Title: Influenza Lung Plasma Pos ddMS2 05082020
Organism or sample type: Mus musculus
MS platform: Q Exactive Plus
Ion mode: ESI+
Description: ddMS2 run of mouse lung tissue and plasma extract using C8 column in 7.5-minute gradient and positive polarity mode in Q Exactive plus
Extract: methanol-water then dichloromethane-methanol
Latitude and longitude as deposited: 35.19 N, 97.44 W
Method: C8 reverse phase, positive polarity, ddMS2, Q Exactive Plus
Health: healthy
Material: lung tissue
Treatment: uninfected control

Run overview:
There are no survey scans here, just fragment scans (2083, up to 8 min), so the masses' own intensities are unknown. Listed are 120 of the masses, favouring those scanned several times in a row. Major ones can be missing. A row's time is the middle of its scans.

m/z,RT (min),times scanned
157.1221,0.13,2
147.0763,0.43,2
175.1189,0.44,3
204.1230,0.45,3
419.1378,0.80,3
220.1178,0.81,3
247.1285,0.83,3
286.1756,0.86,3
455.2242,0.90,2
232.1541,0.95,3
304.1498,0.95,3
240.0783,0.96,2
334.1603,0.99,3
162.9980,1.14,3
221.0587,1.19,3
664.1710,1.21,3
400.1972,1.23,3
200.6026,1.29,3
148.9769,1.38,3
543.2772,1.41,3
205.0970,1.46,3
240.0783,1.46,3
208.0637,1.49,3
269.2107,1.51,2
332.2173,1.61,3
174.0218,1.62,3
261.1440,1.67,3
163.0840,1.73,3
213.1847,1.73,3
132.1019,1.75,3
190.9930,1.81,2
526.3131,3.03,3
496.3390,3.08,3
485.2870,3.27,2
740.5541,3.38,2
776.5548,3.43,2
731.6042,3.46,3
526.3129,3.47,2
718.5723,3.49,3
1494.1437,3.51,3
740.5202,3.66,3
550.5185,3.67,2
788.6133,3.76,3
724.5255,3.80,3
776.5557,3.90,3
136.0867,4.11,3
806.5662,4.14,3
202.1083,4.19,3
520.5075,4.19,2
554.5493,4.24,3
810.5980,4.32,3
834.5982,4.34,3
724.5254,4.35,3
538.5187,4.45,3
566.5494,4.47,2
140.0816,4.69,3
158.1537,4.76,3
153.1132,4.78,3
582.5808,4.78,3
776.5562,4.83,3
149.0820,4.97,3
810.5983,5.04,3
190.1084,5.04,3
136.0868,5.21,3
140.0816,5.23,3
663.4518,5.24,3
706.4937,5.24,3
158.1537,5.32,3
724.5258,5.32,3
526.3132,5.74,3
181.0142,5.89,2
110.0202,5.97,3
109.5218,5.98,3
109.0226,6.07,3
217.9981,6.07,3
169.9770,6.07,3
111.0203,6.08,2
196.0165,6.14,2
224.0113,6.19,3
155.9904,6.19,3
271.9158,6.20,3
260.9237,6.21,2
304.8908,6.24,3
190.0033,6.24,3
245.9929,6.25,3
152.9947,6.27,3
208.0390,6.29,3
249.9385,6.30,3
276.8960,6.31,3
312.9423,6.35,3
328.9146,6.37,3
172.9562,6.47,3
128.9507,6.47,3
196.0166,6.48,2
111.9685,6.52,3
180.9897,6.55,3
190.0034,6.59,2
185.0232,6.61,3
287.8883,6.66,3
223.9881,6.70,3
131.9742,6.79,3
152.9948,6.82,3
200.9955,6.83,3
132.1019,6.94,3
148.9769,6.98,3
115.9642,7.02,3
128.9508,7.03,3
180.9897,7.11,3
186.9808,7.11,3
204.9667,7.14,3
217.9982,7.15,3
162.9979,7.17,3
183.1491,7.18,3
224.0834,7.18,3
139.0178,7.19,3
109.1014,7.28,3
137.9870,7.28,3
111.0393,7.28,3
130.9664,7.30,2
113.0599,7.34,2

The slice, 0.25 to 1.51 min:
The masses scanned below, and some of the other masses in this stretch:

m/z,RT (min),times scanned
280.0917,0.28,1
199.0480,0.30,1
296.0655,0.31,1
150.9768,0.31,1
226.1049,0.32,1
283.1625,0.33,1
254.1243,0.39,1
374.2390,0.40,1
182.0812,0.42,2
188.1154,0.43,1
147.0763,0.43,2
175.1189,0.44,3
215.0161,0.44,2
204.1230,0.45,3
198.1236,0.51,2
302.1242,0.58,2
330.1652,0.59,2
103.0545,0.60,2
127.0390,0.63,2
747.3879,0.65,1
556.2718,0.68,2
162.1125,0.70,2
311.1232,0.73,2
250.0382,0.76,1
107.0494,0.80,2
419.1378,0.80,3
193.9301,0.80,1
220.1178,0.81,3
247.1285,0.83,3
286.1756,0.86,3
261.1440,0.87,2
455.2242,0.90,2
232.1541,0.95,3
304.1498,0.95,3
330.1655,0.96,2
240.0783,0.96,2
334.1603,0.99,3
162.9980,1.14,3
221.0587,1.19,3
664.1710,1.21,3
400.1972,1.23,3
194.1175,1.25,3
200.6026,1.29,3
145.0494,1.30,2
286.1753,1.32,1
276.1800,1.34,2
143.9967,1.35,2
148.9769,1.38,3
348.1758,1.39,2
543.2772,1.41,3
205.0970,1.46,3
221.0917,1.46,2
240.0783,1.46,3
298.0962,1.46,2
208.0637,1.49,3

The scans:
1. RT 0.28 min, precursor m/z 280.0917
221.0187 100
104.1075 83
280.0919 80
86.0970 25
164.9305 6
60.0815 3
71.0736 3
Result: Putatively Glycero-3-phosphocholine (C8H20NO6P, [M+Na]+): C[N+](C)(C)CCOP(=O)([O-])OCC(O)CO No standard was run, so an isomer is possible. Compound class: Lipids and lipid-like molecules > Glycerophospholipids.
Annotated peaks:
  280.0919 precursor
  221.0187 C5H11NaO6P+ from *CCOP(=O)([O-])OCC(O)CO
  104.1075 C5H14NO+ choline
  86.0970 C5H12N+
  60.0815 C3H10N+ protonated trimethylamine

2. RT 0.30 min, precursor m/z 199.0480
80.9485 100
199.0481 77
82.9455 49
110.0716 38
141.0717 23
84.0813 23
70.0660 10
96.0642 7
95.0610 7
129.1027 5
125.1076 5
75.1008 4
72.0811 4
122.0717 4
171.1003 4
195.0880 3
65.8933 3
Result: Small ions: 110.0716 C5H8N3+, 95.0610 C5H7N2+. Possible markers: 110.0716 (histidine immonium).

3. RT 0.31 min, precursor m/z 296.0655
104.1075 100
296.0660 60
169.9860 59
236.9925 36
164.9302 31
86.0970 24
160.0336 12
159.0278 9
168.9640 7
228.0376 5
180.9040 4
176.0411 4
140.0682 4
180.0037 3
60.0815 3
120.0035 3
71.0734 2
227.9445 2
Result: Elutes with scan 1, and together they fit one molecule, C8H20NO6P, as [M+Na]+ there and [M+K]+ here. [M+K]+ of C8H20NO6P, probably Glycero-3-phosphocholine, C[N+](C)(C)CCOP(=O)([O-])OCC(O)CO. (p = 0.76).
Annotated peaks:
  296.0660 precursor
  236.9925 C5H11KO6P+ from *CCOP(=O)([O-])OCC(O)CO
  104.1075 C5H14NO+ choline
  86.0970 C5H12N+
Possible structures for C8H20NO6P [M+K]+ (probability):
  Glycero-3-phosphocholine, C[N+](C)(C)CCOP(=O)([O-])OCC(O)CO (0.76)
  something else (0.24)

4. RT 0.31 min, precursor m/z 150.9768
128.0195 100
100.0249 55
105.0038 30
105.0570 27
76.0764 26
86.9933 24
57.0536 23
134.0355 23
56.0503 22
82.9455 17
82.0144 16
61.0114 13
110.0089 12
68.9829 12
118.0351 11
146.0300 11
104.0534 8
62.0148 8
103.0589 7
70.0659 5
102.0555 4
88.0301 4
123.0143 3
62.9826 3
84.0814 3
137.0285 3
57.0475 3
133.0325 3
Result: Unknown.

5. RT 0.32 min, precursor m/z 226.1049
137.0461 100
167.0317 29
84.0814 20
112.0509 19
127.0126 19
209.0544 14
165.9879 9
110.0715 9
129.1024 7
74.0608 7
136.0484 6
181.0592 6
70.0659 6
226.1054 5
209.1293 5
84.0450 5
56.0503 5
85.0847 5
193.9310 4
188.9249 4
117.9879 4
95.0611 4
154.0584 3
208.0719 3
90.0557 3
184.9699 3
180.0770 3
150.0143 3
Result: [M+Na]+ of C9H17NO4, probably Acetylcarnitine, CC(=O)OC(CC(=O)O)C[N+](C)(C)C. A better scan would help confirm this. (p = 0.73).
Annotated peaks:
  226.1054 precursor
  167.0317 C6H8NaO4+ (loss of C3H9N)
  84.0814 C5H10N+
  84.0450 C4H6NO+
  74.0608 C3H8NO+
  70.0659 C4H8N+
  56.0503 C3H6N+
Possible structures for C9H18NO4 [M+Na]+ (probability):
  Acetylcarnitine, CC(=O)OC(CC(=O)O)C[N+](C)(C)C (0.73)
  something else (0.27)

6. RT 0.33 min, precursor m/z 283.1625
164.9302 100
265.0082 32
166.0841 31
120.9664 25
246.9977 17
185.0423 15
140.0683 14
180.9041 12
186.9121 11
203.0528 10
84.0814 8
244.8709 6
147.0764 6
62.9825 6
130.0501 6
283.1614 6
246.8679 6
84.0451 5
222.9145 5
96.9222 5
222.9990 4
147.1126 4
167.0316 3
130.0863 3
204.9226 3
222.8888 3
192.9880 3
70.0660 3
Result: Small ions: 147.0764 C5H11N2O3+, 130.0501 C5H8NO3+, 84.0814 C5H10N+, 84.0451 C4H6NO+.

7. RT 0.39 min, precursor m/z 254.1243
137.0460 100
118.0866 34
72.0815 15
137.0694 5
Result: Best ion formula, uncertain: C10H16N5O3+. (p = 0.71).
Annotated peaks:
  137.0460 C5H5N4O+
  118.0866 C5H12NO2+
  72.0815 C4H10N+

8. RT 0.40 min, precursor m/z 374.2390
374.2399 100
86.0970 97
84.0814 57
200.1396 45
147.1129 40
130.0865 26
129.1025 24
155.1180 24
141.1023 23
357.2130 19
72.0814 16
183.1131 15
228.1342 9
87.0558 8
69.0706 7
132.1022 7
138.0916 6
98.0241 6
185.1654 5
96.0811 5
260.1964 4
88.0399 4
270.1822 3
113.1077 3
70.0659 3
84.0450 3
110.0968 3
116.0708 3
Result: [M+H]+ of C16H31N5O5; a weak lead is asparagylleucyllysine, CC(C)CC(NC(=O)C(N)CC(N)=O)C(=O)NC(CCCCN)C(=O)O or something close to it. (p = 0.51). Likely class: Polypeptides.
Annotated peaks:
  374.2399 precursor
  228.1342 C10H18N3O3+
  200.1396 C9H18N3O2+
  185.1654 C10H21N2O+
  183.1131 C9H15N2O2+
  155.1180 C8H15N2O+
  147.1129 C6H15N2O2+
  141.1023 C7H13N2O+
  138.0916 C8H12NO+
  132.1022 C6H14NO2+
  130.0865 C6H12NO2+
  129.1025 C6H13N2O+
  98.0241 C4H4NO2+
  96.0811 C6H10N+
  87.0558 C3H7N2O+
  86.0970 C5H12N+
  84.0814 C5H10N+
  72.0814 C4H10N+
  69.0706 C5H9+
Possible structures for C16H31N5O5 [M+H]+ (probability):
  asparagylleucyllysine, CC(C)CC(NC(=O)C(N)CC(N)=O)C(=O)NC(CCCCN)C(=O)O (0.20)
  asparagylisoleucyllysine, CCC(C)C(NC(=O)C(N)CC(N)=O)C(=O)NC(CCCCN)C(=O)O (0.07)
  something else (0.73)

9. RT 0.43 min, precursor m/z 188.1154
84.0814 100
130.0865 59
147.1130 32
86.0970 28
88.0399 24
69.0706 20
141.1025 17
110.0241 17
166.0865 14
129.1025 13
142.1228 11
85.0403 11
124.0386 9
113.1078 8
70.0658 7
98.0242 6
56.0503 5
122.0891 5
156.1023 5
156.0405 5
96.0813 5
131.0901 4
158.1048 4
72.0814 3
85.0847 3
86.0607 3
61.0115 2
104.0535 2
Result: Small ions: 147.1130 C6H15N2O2+, 113.1078 C6H13N2+, 86.0970 C5H12N+, 85.0403 C3H5N2O+, 84.0814 C5H10N+, 70.0658 C4H8N+, 69.0706 C5H9+, 56.0503 C3H6N+. Possible markers: 86.0970 (leucine or isoleucine immonium), 84.0814 (lysine or pipecolate immonium).

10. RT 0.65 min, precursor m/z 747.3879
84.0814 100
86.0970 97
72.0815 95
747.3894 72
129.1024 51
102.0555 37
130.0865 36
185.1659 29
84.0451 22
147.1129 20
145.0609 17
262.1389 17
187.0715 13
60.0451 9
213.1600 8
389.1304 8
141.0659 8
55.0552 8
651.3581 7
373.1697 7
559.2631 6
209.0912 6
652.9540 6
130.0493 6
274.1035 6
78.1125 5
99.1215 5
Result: [M+H]+ of C31H54N8O13; a weak lead is CC(C)CC(NC(=O)C(N)C(C)C)C(=O)NC(CO)C(=O)NCC(=O)NC(CCC(=O)O)C(=O)NC(CC(=O)O)C(=O)NC(CCCCN)C(=O)O or something close to it. (p = 0.52).
Annotated peaks:
  747.3894 precursor
  651.3581 C27H51N6O12+ (loss of C4H4N2O)
  559.2631 C24H39N4O11+
  213.1600 C11H21N2O2+
  187.0715 C7H11N2O4+
  185.1659 C10H21N2O+
  147.1129 C6H15N2O2+
  145.0609 C5H9N2O3+
  141.0659 C6H9N2O2+
  130.0865 C6H12NO2+
  129.1024 C6H13N2O+
  102.0555 C4H8NO2+
  86.0970 C5H12N+
  84.0814 C5H10N+
  84.0451 C4H6NO+
  72.0815 C4H10N+
  60.0451 C2H6NO+
  55.0552 C4H7+
Possible structures for C31H54N8O13 [M+H]+ (probability):
  CC(C)CC(NC(=O)C(N)C(C)C)C(=O)NC(CO)C(=O)NCC(=O)NC(CCC(=O)O)C(=O)NC(CC(=O)O)C(=O)NC(CCCCN)C(=O)O (0.33)
  something else (0.67)

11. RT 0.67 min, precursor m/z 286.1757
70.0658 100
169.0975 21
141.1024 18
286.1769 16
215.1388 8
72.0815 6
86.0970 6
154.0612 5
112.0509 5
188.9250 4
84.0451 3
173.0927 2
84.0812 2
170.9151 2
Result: [M+H]+ of C13H23N3O4; a weak lead is Ala-Pro-Val, CC(N)C(=O)N1CCCC1C(=O)NC(C(=O)O)C(C)C or something close to it. (p = 0.64).
Annotated peaks:
  286.1769 precursor
  169.0975 C8H13N2O2+
  154.0612 C6H8N3O2+
  141.1024 C7H13N2O+
  112.0509 C4H6N3O+
  86.0970 C5H12N+
  72.0815 C4H10N+
  70.0658 C4H8N+

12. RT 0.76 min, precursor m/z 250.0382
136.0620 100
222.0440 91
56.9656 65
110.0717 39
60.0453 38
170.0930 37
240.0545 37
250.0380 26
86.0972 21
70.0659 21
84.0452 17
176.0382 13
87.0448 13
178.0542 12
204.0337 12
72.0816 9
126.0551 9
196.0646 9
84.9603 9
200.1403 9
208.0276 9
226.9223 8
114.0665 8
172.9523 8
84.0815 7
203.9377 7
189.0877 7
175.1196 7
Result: Neutral losses: CO to 222.0440, CH2O2 to 204.0337, C2H2O3 to 176.0382. Small ions: 87.0448 C4H7O2+, 84.0815 C5H10N+, 84.0452 C4H6NO+, 72.0816 C4H10N+, 70.0659 C4H8N+, 60.0453 C2H6NO+. Possible markers: 84.0452 (glutamate or glutamine fragment), 70.0659 (proline immonium).

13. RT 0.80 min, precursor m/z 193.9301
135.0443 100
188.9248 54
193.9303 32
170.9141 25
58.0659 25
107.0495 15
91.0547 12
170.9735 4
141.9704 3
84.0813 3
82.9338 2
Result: Unknown.

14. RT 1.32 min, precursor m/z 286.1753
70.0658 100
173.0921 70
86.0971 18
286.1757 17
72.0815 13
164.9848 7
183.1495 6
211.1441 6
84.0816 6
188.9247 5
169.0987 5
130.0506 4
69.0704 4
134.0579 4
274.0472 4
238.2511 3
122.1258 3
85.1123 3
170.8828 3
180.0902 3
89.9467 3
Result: [M+H]+ of C13H23N3O4; a weak lead is Ile-Pro-Gly, CCC(C)C(N)C(=O)N1CCCC1C(=O)NCC(=O)O or something close to it. (p = 0.50). Likely class: Carboxylic acids and derivatives.
Annotated peaks:
  286.1757 precursor
  211.1441 C11H19N2O2+ (loss of C2H5NO2)
  183.1495 C10H19N2O+
  173.0921 C7H13N2O3+
  169.0987 C8H13N2O2+
  86.0971 C5H12N+
  84.0816 C5H10N+
  72.0815 C4H10N+
  70.0658 C4H8N+

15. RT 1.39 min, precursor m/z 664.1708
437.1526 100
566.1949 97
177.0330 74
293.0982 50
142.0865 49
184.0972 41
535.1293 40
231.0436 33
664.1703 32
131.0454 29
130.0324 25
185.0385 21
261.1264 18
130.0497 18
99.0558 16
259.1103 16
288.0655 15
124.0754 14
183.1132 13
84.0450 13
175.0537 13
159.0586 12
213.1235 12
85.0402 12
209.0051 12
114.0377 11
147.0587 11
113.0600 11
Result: Small ions: 130.0497 C5H8NO3+, 99.0558 C4H7N2O+, 85.0402 C3H5N2O+, 84.0450 C4H6NO+.

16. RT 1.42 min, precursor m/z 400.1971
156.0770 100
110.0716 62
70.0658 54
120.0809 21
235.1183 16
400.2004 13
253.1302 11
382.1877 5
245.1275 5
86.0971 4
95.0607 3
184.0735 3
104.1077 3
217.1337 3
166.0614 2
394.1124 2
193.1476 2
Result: [M+H]+ of C20H25N5O4; a weak lead is NC(Cc1ccccc1)C(=O)N1CCCC1C(=O)NC(Cc1cnc[nH]1)C(=O)O or something close to it. (p = 0.62). Likely class: Polypeptides.
Annotated peaks:
  400.2004 precursor
  382.1877 C20H24N5O3+ (loss of H2O)
  253.1302 C11H17N4O3+
  156.0770 C6H10N3O2+
  120.0809 C8H10N+
  110.0716 C5H8N3+
  70.0658 C4H8N+

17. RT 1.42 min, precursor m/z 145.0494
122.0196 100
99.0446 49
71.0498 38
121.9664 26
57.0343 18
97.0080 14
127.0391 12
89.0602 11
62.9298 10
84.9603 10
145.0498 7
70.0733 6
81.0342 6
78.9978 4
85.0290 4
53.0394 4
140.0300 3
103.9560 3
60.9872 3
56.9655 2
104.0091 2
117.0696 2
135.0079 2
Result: Ion formula C6H9O4+; adduct and structure open. Much of the strong signal is not assigned to this ion.

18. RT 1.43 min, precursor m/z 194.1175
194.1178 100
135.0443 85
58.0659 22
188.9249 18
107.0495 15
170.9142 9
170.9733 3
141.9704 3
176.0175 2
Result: [M]+ of C11H16NO2; a weak lead is (4-carboxyphenyl)methyl-trimethylazanium, C[N+](C)(C)Cc1ccc(C(=O)O)cc1 or something close to it. (p = 0.51).
Annotated peaks:
  194.1178 precursor
  135.0443 C8H7O2+ (loss of C3H9N)
  107.0495 C7H7O+ (loss of C4H9NO)
  58.0659 C3H8N+
Possible structures for C11H16NO2 [M]+ (probability):
  (4-carboxyphenyl)methyl-trimethylazanium, C[N+](C)(C)Cc1ccc(C(=O)O)cc1 (0.45)
  (3-carboxyphenyl)methyl-trimethylazanium, C[N+](C)(C)Cc1cccc(C(=O)O)c1 (0.03)
  something else (0.52)

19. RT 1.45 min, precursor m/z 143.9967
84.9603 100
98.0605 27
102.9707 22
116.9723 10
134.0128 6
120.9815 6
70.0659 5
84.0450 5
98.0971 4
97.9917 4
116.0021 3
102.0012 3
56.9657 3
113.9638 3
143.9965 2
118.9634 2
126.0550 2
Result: Probably not a sample metabolite as such: calcium adduct ion, CaC4H5N2Na+. A better scan would help confirm this. (p = 0.78)

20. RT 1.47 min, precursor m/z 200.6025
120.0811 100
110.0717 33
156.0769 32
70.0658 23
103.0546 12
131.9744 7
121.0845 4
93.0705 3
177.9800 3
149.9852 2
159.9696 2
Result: Unassigned.

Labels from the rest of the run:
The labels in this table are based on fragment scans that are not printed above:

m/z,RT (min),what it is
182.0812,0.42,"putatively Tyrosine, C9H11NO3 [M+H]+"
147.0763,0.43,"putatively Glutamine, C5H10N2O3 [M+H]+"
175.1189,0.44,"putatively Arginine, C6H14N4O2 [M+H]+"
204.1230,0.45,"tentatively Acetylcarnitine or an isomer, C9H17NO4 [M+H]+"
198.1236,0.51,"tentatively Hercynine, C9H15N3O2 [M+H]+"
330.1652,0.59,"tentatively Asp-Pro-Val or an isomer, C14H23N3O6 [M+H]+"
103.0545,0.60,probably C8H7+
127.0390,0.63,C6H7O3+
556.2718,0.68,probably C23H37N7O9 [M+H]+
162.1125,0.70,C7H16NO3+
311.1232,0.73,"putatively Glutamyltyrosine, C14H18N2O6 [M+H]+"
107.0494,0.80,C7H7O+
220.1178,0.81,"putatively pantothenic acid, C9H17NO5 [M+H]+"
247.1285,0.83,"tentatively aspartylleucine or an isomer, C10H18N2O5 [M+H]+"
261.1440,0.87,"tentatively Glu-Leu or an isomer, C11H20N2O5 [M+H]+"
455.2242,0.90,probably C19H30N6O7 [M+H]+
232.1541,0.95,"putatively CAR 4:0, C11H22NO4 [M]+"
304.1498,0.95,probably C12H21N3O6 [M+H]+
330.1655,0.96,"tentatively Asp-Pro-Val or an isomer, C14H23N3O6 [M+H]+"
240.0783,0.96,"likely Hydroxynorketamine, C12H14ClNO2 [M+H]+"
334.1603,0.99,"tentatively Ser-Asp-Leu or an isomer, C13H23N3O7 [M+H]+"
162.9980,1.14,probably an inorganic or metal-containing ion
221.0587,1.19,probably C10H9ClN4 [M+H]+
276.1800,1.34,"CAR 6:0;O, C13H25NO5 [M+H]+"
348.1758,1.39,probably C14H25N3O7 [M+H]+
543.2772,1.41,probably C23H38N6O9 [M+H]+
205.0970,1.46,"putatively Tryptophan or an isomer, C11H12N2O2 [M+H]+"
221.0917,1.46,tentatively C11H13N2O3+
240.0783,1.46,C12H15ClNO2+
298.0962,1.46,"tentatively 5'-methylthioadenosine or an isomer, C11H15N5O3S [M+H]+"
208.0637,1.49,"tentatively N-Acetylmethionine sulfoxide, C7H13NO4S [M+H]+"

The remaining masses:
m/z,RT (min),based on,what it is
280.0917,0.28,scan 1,"putatively Glycero-3-phosphocholine, C8H20NO6P [M+Na]+"
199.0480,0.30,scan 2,unlabelled
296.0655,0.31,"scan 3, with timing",probably [M+K]+ of the molecule that gives 280.0917 (putatively Glycero-3-phosphocholine)
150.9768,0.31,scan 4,unlabelled
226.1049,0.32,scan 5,"likely Acetylcarnitine, C9H17NO4 [M+Na]+"
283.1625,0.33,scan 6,unlabelled
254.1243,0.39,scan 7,tentatively C10H16N5O3+
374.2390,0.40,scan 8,"tentatively asparagylleucyllysine or an isomer, C16H31N5O5 [M+H]+"
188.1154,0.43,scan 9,unlabelled
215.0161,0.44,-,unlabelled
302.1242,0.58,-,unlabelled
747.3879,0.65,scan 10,"tentatively CC(C)CC(NC(=O)C(N)C(C)C)C(=O)NC(CO)C(=O)NCC(=O)NC(CCC(=O)O)C(=O)NC(CC(=O)O)C(=O)NC(CCCCN)C(=O)O or an isomer, C31H54N8O13 [M+H]+"
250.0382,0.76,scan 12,unlabelled
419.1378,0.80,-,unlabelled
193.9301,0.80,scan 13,unlabelled
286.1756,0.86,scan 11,"tentatively Ala-Pro-Val or an isomer, C13H23N3O4 [M+H]+"
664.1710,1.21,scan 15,unlabelled
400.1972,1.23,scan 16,"tentatively NC(Cc1ccccc1)C(=O)N1CCCC1C(=O)NC(Cc1cnc[nH]1)C(=O)O or an isomer, C20H25N5O4 [M+H]+"
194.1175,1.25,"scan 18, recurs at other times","tentatively (4-carboxyphenyl)methyl-trimethylazanium or an isomer, C11H16NO2 [M]+, usually a lab contaminant (perhaps background, or a peak's tail)"
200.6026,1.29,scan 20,unlabelled
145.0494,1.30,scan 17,probably C6H9O4+ (the spectrum may be mixed)
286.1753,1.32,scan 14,"tentatively Ile-Pro-Gly or an isomer, C13H23N3O4 [M+H]+"
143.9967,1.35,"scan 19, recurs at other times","probably a calcium adduct ion (perhaps background, or a peak's tail)"
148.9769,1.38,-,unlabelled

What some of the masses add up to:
- At 0.28 min, 2 masses probably come from one molecule, putatively Glycero-3-phosphocholine (C8H20NO6P): 280.0917 [M+Na]+ and 296.0655 [M+K]+.